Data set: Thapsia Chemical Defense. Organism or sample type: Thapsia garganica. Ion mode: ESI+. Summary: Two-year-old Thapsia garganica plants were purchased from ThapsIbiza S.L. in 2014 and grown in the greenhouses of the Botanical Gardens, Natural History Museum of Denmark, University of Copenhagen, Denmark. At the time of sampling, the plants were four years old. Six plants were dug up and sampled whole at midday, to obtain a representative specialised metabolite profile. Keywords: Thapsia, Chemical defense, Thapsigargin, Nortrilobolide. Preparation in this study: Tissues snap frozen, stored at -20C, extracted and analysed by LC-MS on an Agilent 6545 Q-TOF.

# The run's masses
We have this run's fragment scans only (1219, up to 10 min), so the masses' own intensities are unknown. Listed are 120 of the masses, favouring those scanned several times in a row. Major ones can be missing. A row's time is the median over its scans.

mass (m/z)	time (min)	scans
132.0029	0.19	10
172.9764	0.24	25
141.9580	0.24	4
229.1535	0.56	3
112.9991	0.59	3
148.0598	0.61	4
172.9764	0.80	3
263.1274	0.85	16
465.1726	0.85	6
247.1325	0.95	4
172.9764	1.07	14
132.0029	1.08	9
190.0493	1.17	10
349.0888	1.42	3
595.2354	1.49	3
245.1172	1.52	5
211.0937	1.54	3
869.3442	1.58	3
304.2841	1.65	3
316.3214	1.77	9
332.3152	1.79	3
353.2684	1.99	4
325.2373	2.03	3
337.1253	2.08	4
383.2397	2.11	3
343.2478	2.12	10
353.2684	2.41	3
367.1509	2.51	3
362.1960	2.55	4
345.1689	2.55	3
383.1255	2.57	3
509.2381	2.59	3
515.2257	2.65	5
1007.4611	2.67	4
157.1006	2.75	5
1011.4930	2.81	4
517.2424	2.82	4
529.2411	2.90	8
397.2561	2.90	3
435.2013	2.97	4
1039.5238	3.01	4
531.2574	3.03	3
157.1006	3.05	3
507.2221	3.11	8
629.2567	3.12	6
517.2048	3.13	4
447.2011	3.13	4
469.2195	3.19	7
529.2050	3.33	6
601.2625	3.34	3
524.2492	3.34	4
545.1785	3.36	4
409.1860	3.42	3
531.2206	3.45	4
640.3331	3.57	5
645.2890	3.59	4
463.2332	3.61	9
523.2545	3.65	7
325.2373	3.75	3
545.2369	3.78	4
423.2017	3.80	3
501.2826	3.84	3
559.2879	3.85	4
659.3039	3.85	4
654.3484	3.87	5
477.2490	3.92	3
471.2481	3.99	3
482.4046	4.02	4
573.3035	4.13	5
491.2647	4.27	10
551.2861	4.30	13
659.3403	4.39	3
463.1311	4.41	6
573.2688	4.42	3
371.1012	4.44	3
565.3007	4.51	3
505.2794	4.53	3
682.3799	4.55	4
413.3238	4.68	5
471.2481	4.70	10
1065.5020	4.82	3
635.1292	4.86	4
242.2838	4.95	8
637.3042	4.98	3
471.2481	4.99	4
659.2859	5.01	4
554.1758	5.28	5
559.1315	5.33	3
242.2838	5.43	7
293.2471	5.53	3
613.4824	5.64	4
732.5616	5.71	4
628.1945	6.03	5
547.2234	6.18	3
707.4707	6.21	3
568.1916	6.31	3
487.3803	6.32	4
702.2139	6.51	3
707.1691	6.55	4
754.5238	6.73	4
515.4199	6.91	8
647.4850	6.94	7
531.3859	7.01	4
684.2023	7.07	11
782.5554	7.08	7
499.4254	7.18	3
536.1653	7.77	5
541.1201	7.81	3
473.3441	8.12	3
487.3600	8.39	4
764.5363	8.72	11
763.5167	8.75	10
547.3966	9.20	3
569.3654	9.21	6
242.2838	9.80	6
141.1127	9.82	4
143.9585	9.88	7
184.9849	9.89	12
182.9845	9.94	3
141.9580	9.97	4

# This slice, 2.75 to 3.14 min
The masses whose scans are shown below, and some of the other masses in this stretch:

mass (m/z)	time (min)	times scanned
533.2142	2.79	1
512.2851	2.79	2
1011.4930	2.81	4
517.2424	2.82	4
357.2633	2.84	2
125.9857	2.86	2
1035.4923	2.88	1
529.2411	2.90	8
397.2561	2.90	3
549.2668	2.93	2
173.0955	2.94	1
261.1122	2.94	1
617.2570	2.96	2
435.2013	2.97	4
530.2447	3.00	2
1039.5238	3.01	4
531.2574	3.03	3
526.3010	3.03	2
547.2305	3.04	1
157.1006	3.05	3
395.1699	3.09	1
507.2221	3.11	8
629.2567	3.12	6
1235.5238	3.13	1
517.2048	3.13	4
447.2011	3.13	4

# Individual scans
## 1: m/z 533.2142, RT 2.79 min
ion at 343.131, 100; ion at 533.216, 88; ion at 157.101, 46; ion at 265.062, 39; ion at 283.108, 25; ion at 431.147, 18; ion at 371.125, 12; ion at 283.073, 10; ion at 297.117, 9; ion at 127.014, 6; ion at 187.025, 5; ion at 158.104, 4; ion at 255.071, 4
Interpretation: Ion C26H38KO9+, likely [M+K]+ of C26H38O9; structure open. Estimated probability 0.87. Class: Prenol lipids. Another ion of the same compound would help confirm this.
Assigned peaks: 533.216 = C26H38KO9+ (precursor) | 431.147 = C21H28KO7+ | 371.125 = C19H24KO5+ | 343.131 = C18H24KO4+ | 297.117 = C11H21O9+ | 283.108 = C16H20KO2+ | 255.071 = C8H15O9+ | 157.101 = C12H13+

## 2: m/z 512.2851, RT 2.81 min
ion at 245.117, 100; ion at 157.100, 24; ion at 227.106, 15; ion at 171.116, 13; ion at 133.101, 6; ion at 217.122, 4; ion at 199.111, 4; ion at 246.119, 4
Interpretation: Elutes with scan 1, and together they fit one molecule, C26H38O9, as [M+K]+ there and [M+NH4]+ here. The ion is then C26H42NO9+.
Assigned peaks: 245.117 = C15H17O3+ | 227.106 = C15H15O2+ | 217.122 = C14H17O2+ | 199.111 = C14H15O+ | 171.116 = C13H15+ | 157.100 = C12H13+ | 133.101 = C10H13+

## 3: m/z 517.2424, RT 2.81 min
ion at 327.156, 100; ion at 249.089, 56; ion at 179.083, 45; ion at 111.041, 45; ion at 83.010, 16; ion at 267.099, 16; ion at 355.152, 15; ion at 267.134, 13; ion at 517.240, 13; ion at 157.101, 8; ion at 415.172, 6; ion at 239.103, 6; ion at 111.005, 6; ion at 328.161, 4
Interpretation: Appears at about the same time as scan 1, and together they fit one molecule, C26H38O9, as [M+K]+ there and [M+Na]+ here. From this scan alone: Ion formula probably C28H37O9+. A better scan would help confirm this. Estimated probability 0.69.
Assigned peaks: 517.240 = C28H37O9+ (precursor) | 415.172 = C23H27O7+ | 355.152 = C21H23O5+ | 327.156 = C20H23O4+ | 249.089 = C17H13O2+ | 157.101 = C12H13+

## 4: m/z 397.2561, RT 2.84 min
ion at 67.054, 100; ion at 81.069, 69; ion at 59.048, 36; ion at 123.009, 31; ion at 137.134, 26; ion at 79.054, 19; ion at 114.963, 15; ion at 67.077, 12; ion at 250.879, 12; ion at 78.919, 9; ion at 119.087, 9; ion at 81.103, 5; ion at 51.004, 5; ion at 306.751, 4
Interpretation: Ion formula probably C22H37O6+. A better scan would help confirm this. Estimated probability 0.82.
Assigned peaks: 81.069 = C6H9+ | 79.054 = C6H7+ | 67.054 = C5H7+

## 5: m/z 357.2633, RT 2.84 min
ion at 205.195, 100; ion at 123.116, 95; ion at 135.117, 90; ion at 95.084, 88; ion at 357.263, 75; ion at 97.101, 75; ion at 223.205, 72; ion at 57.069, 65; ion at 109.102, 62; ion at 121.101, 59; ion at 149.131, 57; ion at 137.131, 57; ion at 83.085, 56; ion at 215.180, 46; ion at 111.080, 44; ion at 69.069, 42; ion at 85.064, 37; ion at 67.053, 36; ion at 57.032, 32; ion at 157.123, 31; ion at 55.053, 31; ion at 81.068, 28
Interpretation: Ion C20H37O5+, likely [M+H]+ of C20H36O5; structure open. A better scan would help confirm this. Estimated probability 0.83.
Assigned peaks: 357.263 = C20H37O5+ (precursor) | 223.205 = C15H27O+ | 205.195 = C15H25+ | 157.123 = C9H17O2+ | 149.131 = C11H17+ | 137.131 = C10H17+ | 135.117 = C10H15+ | 123.116 = C9H15+ | 121.101 = C9H13+ | 111.080 = C7H11O+ | 109.102 = C8H13+ | 97.101 = C7H13+ | 95.084 = C7H11+ | 85.064 = C5H9O+ | 83.085 = C6H11+ | 69.069 = C5H9+ | 67.053 = C5H7+ | 57.069 = C4H9+ | 57.032 = C3H5O+ | 55.053 = C4H7+

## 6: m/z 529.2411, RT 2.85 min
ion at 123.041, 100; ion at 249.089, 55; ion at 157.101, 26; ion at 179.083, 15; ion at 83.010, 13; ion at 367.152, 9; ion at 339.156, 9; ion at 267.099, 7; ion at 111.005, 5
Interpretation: Ion formula probably C27H38NaO9+. Estimated probability 0.57.
Assigned peaks: 367.152 = C20H24NaO5+ | 157.101 = C12H13+ | 123.041 = C5H8NaO2+ | 111.005 = C3H4NaO3+ | 83.010 = C2H4NaO2+
Candidates for C27H38O9 [M+Na]+, with the chance of each: CC=C(C)C(=O)OC1C=C(C)C2C3OC(=O)C(C)(O)C3C(OC(=O)C(C)CC)CC(C)(OC(C)=O)C12 0.21 | none of these 0.79

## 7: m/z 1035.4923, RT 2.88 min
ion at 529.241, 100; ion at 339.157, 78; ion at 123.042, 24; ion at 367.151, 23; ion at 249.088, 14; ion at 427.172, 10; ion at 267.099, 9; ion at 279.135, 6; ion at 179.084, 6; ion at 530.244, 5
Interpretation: Composition C54H76NaO18+; not identified further. Estimated probability 0.93.
Assigned peaks: 123.042 = C5H8NaO2+

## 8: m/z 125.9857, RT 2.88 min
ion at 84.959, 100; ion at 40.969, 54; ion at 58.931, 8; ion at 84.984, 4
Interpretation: Reads as inorganic or metal-containing ion. A better scan would help confirm this. Estimated probability 0.70.

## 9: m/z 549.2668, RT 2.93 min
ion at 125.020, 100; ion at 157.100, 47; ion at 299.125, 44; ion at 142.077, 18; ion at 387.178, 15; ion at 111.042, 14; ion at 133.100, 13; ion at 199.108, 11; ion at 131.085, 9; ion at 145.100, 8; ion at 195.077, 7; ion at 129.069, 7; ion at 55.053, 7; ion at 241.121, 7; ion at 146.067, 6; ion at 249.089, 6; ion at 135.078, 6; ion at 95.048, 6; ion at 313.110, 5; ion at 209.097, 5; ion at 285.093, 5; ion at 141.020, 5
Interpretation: Ion formula probably C27H42NaO10+. A better scan would help confirm this. Estimated probability 0.69.
Assigned peaks: 387.178 = C20H28NaO6+ | 313.110 = C11H21O10+ | 285.093 = C11H18NaO7+ | 209.097 = C15H13O+ | 199.108 = C12H16NaO+ | 195.077 = C12H12NaO+ | 157.100 = C12H13+ | 145.100 = C11H13+ | 142.077 = C11H10+• | 135.078 = C7H12NaO+ | 133.100 = C10H13+ | 131.085 = C10H11+ | 129.069 = C10H9+ | 125.020 = C4H6NaO3+ | 111.042 = C4H8NaO2+ | 95.048 = C4H8NaO+ | 55.053 = C4H7+

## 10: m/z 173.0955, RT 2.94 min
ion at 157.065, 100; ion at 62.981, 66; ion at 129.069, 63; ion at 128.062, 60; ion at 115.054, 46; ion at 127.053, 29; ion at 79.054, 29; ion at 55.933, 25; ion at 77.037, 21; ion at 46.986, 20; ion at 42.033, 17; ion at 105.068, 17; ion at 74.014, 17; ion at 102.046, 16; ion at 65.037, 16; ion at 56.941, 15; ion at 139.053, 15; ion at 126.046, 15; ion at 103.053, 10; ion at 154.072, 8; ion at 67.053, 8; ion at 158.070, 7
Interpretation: Composition C12H13O+; not identified further. Estimated probability 0.99.
Assigned peaks: 157.065 = C11H9O+ (CH4 lost) | 139.053 = C11H7+ | 129.069 = C10H9+ (C2H4O lost) | 128.062 = C10H8+• | 127.053 = C10H7+ (C2H6O lost) | 126.046 = C10H6+• | 115.054 = C9H7+ (C3H6O lost) | 105.068 = C8H9+ (C4H4O lost) | 103.053 = C8H7+ (C4H6O lost) | 102.046 = C8H6+• | 79.054 = C6H7+ (C6H6O lost) | 77.037 = C6H5+ (C6H8O lost) | 67.053 = C5H7+ | 65.037 = C5H5+

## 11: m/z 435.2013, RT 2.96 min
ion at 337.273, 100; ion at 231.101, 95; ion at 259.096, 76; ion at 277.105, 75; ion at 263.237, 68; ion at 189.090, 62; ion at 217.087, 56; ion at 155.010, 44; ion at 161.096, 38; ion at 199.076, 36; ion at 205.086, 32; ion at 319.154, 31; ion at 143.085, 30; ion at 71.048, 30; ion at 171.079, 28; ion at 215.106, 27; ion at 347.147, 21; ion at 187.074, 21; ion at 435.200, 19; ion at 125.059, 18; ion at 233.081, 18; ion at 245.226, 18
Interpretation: Probably not a sample metabolite as such: calcium adduct ion, CaC17H35N2O8+. Estimated probability 0.58.

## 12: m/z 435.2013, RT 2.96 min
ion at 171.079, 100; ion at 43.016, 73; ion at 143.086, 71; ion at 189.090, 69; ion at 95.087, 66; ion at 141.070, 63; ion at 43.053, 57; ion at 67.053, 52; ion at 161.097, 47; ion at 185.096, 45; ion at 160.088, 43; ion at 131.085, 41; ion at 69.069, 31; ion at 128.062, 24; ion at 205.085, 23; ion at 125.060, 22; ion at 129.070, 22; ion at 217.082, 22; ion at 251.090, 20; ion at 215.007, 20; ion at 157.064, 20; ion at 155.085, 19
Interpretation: Ion formula probably C23H31O8+. Estimated probability 0.83.
Assigned peaks: 251.090 = C13H15O5+ | 205.085 = C12H13O3+ | 189.090 = C12H13O2+ | 185.096 = C13H13O+ | 171.079 = C12H11O+ | 161.097 = C11H13O+ | 160.088 = C11H12O+• | 157.064 = C11H9O+ | 155.085 = C12H11+ | 143.086 = C11H11+ | 141.070 = C11H9+ | 131.085 = C10H11+ | 129.070 = C10H9+ | 128.062 = C10H8+• | 125.060 = C7H9O2+ | 69.069 = C5H9+ | 67.053 = C5H7+ | 43.053 = C3H7+

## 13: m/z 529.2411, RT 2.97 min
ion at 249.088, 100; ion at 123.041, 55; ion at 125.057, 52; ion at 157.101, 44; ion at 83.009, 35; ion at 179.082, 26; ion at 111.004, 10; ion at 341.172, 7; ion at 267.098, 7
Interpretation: Ion formula probably C27H38NaO9+. Estimated probability 0.69.
Assigned peaks: 267.098 = C15H16NaO3+ | 157.101 = C12H13+ | 125.057 = C5H10NaO2+ | 123.041 = C5H8NaO2+ | 111.004 = C3H4NaO3+ | 83.009 = C2H4NaO2+
Candidates for C27H38O9 [M+Na]+, with the chance of each: CC=C(C)C(=O)OC1C=C(C)C2C3OC(=O)C(C)(O)C3C(OC(=O)C(C)CC)CC(C)(OC(C)=O)C12 0.09 | CC=C(C)C(=O)OC1CC2C(=C1C)C1OC(=O)C(C)(O)C1C(OC(=O)C(C)CC)CC2(C)OC(C)=O 0.04 | none of these 0.87

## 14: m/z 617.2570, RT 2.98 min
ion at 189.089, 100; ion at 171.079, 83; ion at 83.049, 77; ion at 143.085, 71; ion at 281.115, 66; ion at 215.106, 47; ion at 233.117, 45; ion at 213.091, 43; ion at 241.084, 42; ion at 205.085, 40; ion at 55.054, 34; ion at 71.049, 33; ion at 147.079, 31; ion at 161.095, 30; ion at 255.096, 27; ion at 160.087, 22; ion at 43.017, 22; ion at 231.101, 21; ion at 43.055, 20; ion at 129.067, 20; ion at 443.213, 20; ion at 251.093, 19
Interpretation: [M+Na]+ of C30H42O12; best candidate, uncertain: CC=C(C)C(=O)OC1C(C)=C2C(C1OC(=O)CCC)C(C)(OC(C)=O)CC(OC(=O)CCC)C1(O)C2OC(=O)C1(C)O. A better scan would help confirm this. Estimated probability 0.66.
Assigned peaks: 443.213 = C18H35O12+ | 233.117 = C14H17O3+ | 231.101 = C14H15O3+ | 215.106 = C14H15O2+ | 213.091 = C14H13O2+ | 205.085 = C12H13O3+ | 171.079 = C12H11O+ | 161.095 = C11H13O+ | 160.087 = C11H12O+• | 147.079 = C10H11O+ | 143.085 = C11H11+ | 83.049 = C5H7O+ | 71.049 = C4H7O+ | 55.054 = C4H7+ | 43.017 = C2H3O+
Candidates for C30H42O12 [M+Na]+, with the chance of each: CC=C(C)C(=O)OC1C(C)=C2C(C1OC(=O)CCC)C(C)(OC(C)=O)CC(OC(=O)CCC)C1(O)C2OC(=O)C1(C)O 0.66 | none of these 0.34

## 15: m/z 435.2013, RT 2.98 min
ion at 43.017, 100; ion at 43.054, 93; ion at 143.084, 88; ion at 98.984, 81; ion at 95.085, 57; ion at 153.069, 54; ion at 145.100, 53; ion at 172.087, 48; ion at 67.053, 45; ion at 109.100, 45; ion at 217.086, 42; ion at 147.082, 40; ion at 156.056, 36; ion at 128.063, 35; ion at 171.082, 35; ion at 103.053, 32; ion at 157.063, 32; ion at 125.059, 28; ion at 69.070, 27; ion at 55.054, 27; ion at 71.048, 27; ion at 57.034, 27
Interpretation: Ion formula probably C23H31O8+. Estimated probability 0.61.
Assigned peaks: 217.086 = C13H13O3+ | 172.087 = C12H12O+• | 157.063 = C11H9O+ | 156.056 = C11H8O+• | 153.069 = C12H9+ | 145.100 = C11H13+ | 143.084 = C11H11+ | 128.063 = C10H8+• | 125.059 = C7H9O2+ | 109.100 = C8H13+ | 103.053 = C8H7+ | 95.085 = C7H11+ | 71.048 = C4H7O+ | 69.070 = C5H9+ | 57.034 = C3H5O+ | 55.054 = C4H7+ | 43.054 = C3H7+ | 43.017 = C2H3O+
Candidates for C23H30O8 [M+H]+, with the chance of each: C=C1C(=O)OC2C=C(C)CCC=C(C=O)C(OC(=O)C(C)(C)O)C(OC(=O)C(C)C)C12 0.10 | none of these 0.90

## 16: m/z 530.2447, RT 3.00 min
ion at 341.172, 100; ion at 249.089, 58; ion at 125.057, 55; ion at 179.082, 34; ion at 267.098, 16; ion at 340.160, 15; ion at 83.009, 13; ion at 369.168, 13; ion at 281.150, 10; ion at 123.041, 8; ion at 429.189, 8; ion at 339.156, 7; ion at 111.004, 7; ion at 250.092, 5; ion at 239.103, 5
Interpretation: Ion C27H38NaO9+, likely [M+Na]+ of C27H38O9; structure open. What was isolated is the M+1 isotope of that ion. Estimated probability 0.75.

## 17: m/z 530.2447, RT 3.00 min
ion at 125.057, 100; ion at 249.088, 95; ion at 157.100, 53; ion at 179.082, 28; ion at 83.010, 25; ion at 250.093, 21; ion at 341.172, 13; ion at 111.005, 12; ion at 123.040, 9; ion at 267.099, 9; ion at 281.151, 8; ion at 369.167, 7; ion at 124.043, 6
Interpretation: Ion C27H38NaO9+, likely [M+Na]+ of C27H38O9; structure open. What was isolated is the M+1 isotope of that ion. Estimated probability 0.74.

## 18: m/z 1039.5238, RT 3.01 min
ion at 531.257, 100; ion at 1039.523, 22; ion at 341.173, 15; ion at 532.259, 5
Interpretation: Composition C54H80NaO18+; not identified further. Much of the strong signal is not assigned to this ion.

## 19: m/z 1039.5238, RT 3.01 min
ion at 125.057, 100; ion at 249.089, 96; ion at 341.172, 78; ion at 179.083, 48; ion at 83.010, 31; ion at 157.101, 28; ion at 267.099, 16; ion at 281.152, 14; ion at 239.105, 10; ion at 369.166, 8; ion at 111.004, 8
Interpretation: Ion formula probably C54H80NaO18+. Estimated probability 0.71.
Assigned peaks: 157.101 = C12H13+ | 125.057 = C5H10NaO2+ | 111.004 = C3H4NaO3+ | 83.010 = C2H4NaO2+

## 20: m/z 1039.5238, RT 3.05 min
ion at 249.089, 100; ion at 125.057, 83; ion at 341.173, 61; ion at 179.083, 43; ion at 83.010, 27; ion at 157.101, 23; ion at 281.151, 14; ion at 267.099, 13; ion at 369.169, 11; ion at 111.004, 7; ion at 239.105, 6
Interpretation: Ion formula probably C54H80NaO18+. Estimated probability 0.71.
Assigned peaks: 157.101 = C12H13+ | 125.057 = C5H10NaO2+ | 111.004 = C3H4NaO3+ | 83.010 = C2H4NaO2+

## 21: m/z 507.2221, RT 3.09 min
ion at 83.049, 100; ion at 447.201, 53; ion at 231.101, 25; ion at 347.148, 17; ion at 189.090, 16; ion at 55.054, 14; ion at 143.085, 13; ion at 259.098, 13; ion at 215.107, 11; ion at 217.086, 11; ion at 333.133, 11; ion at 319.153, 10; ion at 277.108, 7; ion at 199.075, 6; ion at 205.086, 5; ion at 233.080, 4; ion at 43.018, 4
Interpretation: Ion formula probably C26H35O10+. Estimated probability 0.64.
Assigned peaks: 447.201 = C24H31O8+ (C2H4O2 lost) | 347.148 = C19H23O6+ | 333.133 = C18H21O6+ | 319.153 = C18H23O5+ | 277.108 = C15H17O5+ | 259.098 = C15H15O4+ | 233.080 = C13H13O4+ | 231.101 = C14H15O3+ | 217.086 = C13H13O3+ | 215.107 = C14H15O2+ | 205.086 = C12H13O3+ | 199.075 = C13H11O2+ | 189.090 = C12H13O2+ | 143.085 = C11H11+ | 83.049 = C5H7O+ | 55.054 = C4H7+ | 43.018 = C2H3O+

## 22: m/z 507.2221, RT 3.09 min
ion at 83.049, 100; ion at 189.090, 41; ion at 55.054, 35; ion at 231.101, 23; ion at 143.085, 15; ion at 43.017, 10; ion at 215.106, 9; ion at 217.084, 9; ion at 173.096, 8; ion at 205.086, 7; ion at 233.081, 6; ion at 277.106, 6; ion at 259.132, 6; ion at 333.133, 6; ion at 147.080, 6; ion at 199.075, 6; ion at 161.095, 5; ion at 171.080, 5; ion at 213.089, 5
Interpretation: Ion formula probably C26H35O10+. Estimated probability 0.64.
Assigned peaks: 333.133 = C18H21O6+ | 277.106 = C15H17O5+ | 259.132 = C16H19O3+ | 233.081 = C13H13O4+ | 231.101 = C14H15O3+ | 217.084 = C13H13O3+ | 215.106 = C14H15O2+ | 213.089 = C14H13O2+ | 205.086 = C12H13O3+ | 199.075 = C13H11O2+ | 189.090 = C12H13O2+ | 173.096 = C12H13O+ | 171.080 = C12H11O+ | 161.095 = C11H13O+ | 147.080 = C10H11O+ | 143.085 = C11H11+ | 83.049 = C5H7O+ | 55.054 = C4H7+ | 43.017 = C2H3O+

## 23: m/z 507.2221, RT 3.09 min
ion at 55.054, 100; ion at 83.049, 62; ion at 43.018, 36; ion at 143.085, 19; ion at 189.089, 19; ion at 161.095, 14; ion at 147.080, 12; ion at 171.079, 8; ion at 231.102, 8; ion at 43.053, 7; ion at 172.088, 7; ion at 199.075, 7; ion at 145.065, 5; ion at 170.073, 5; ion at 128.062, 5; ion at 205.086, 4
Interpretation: Ion formula probably C26H35O10+. Estimated probability 0.59.
Assigned peaks: 231.102 = C14H15O3+ | 205.086 = C12H13O3+ | 199.075 = C13H11O2+ | 189.089 = C12H13O2+ | 171.079 = C12H11O+ | 161.095 = C11H13O+ | 147.080 = C10H11O+ | 145.065 = C10H9O+ | 143.085 = C11H11+ | 83.049 = C5H7O+ | 55.054 = C4H7+ | 43.053 = C3H7+ | 43.018 = C2H3O+

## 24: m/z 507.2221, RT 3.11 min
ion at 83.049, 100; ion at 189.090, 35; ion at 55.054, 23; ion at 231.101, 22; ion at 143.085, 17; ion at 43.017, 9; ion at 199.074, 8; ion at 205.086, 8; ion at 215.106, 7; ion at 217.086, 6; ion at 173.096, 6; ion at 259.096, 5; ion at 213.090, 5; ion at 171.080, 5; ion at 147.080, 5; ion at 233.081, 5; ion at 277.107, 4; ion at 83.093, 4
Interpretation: Ion formula probably C26H35O10+. Estimated probability 0.64.
Assigned peaks: 277.107 = C15H17O5+ | 259.096 = C15H15O4+ | 233.081 = C13H13O4+ | 231.101 = C14H15O3+ | 217.086 = C13H13O3+ | 215.106 = C14H15O2+ | 213.090 = C14H13O2+ | 205.086 = C12H13O3+ | 199.074 = C13H11O2+ | 189.090 = C12H13O2+ | 173.096 = C12H13O+ | 171.080 = C12H11O+ | 147.080 = C10H11O+ | 143.085 = C11H11+ | 83.049 = C5H7O+ | 55.054 = C4H7+ | 43.017 = C2H3O+

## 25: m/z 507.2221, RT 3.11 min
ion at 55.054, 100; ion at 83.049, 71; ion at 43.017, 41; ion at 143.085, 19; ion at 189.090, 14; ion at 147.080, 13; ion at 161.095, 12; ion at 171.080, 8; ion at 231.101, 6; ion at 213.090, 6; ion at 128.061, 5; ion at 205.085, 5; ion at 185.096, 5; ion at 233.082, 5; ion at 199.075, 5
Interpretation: Ion formula probably C26H35O10+. Estimated probability 0.59.
Assigned peaks: 233.082 = C13H13O4+ | 231.101 = C14H15O3+ | 213.090 = C14H13O2+ | 205.085 = C12H13O3+ | 199.075 = C13H11O2+ | 189.090 = C12H13O2+ | 185.096 = C13H13O+ | 171.080 = C12H11O+ | 161.095 = C11H13O+ | 147.080 = C10H11O+ | 143.085 = C11H11+ | 83.049 = C5H7O+ | 55.054 = C4H7+ | 43.017 = C2H3O+

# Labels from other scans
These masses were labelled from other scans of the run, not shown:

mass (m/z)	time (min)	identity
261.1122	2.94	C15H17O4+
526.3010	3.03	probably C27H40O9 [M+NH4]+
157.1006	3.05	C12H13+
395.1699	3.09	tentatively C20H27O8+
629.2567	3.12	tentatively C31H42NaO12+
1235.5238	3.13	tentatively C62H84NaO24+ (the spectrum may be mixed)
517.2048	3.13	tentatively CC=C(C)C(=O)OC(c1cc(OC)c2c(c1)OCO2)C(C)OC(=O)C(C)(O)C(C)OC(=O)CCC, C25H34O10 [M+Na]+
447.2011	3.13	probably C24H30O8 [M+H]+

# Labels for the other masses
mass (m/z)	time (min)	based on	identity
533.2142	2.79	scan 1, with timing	probably [M+K]+ of the molecule that gives 512.2851 (C26H38O9)
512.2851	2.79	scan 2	probably C26H38O9 [M+NH4]+
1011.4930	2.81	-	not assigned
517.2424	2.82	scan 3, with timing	tentatively C28H37O9+, though it may just be [M+Na]+ of the molecule that gives 512.2851 (C26H38O9)
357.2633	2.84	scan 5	probably C20H36O5 [M+H]+
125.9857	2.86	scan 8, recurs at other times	probably an inorganic or metal-containing ion (perhaps background, or a peak's tail)
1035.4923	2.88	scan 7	C54H76NaO18+
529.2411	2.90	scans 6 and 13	tentatively C27H38NaO9+
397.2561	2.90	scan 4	tentatively C22H37O6+
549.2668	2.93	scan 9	tentatively C27H42NaO10+
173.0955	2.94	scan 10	C12H13O+
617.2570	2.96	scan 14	tentatively CC=C(C)C(=O)OC1C(C)=C2C(C1OC(=O)CCC)C(C)(OC(C)=O)CC(OC(=O)CCC)C1(O)C2OC(=O)C1(C)O, C30H42O12 [M+Na]+
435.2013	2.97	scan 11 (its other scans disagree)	probably a calcium adduct ion
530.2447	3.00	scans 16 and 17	perhaps an isotope peak of C27H38NaO9+
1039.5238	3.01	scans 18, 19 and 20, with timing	probably [2M+Na]+ of the molecule that gives 526.3010 (C27H40O9)
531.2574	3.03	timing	probably [M+Na]+ of the molecule that gives 526.3010 (C27H40O9)
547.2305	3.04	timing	probably [M+K]+ of the molecule that gives 526.3010 (C27H40O9)
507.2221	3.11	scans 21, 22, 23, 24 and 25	tentatively C26H35O10+

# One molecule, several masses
- At 2.79 min, 2 masses probably come from one molecule, C26H38O9: 512.2851 [M+NH4]+ and 533.2142 [M+K]+.
- At 3.03 min, 4 masses probably come from one molecule, C27H40O9: 526.3010 [M+NH4]+, 531.2574 [M+Na]+, 547.2305 [M+K]+ and 1039.5238 [2M+Na]+.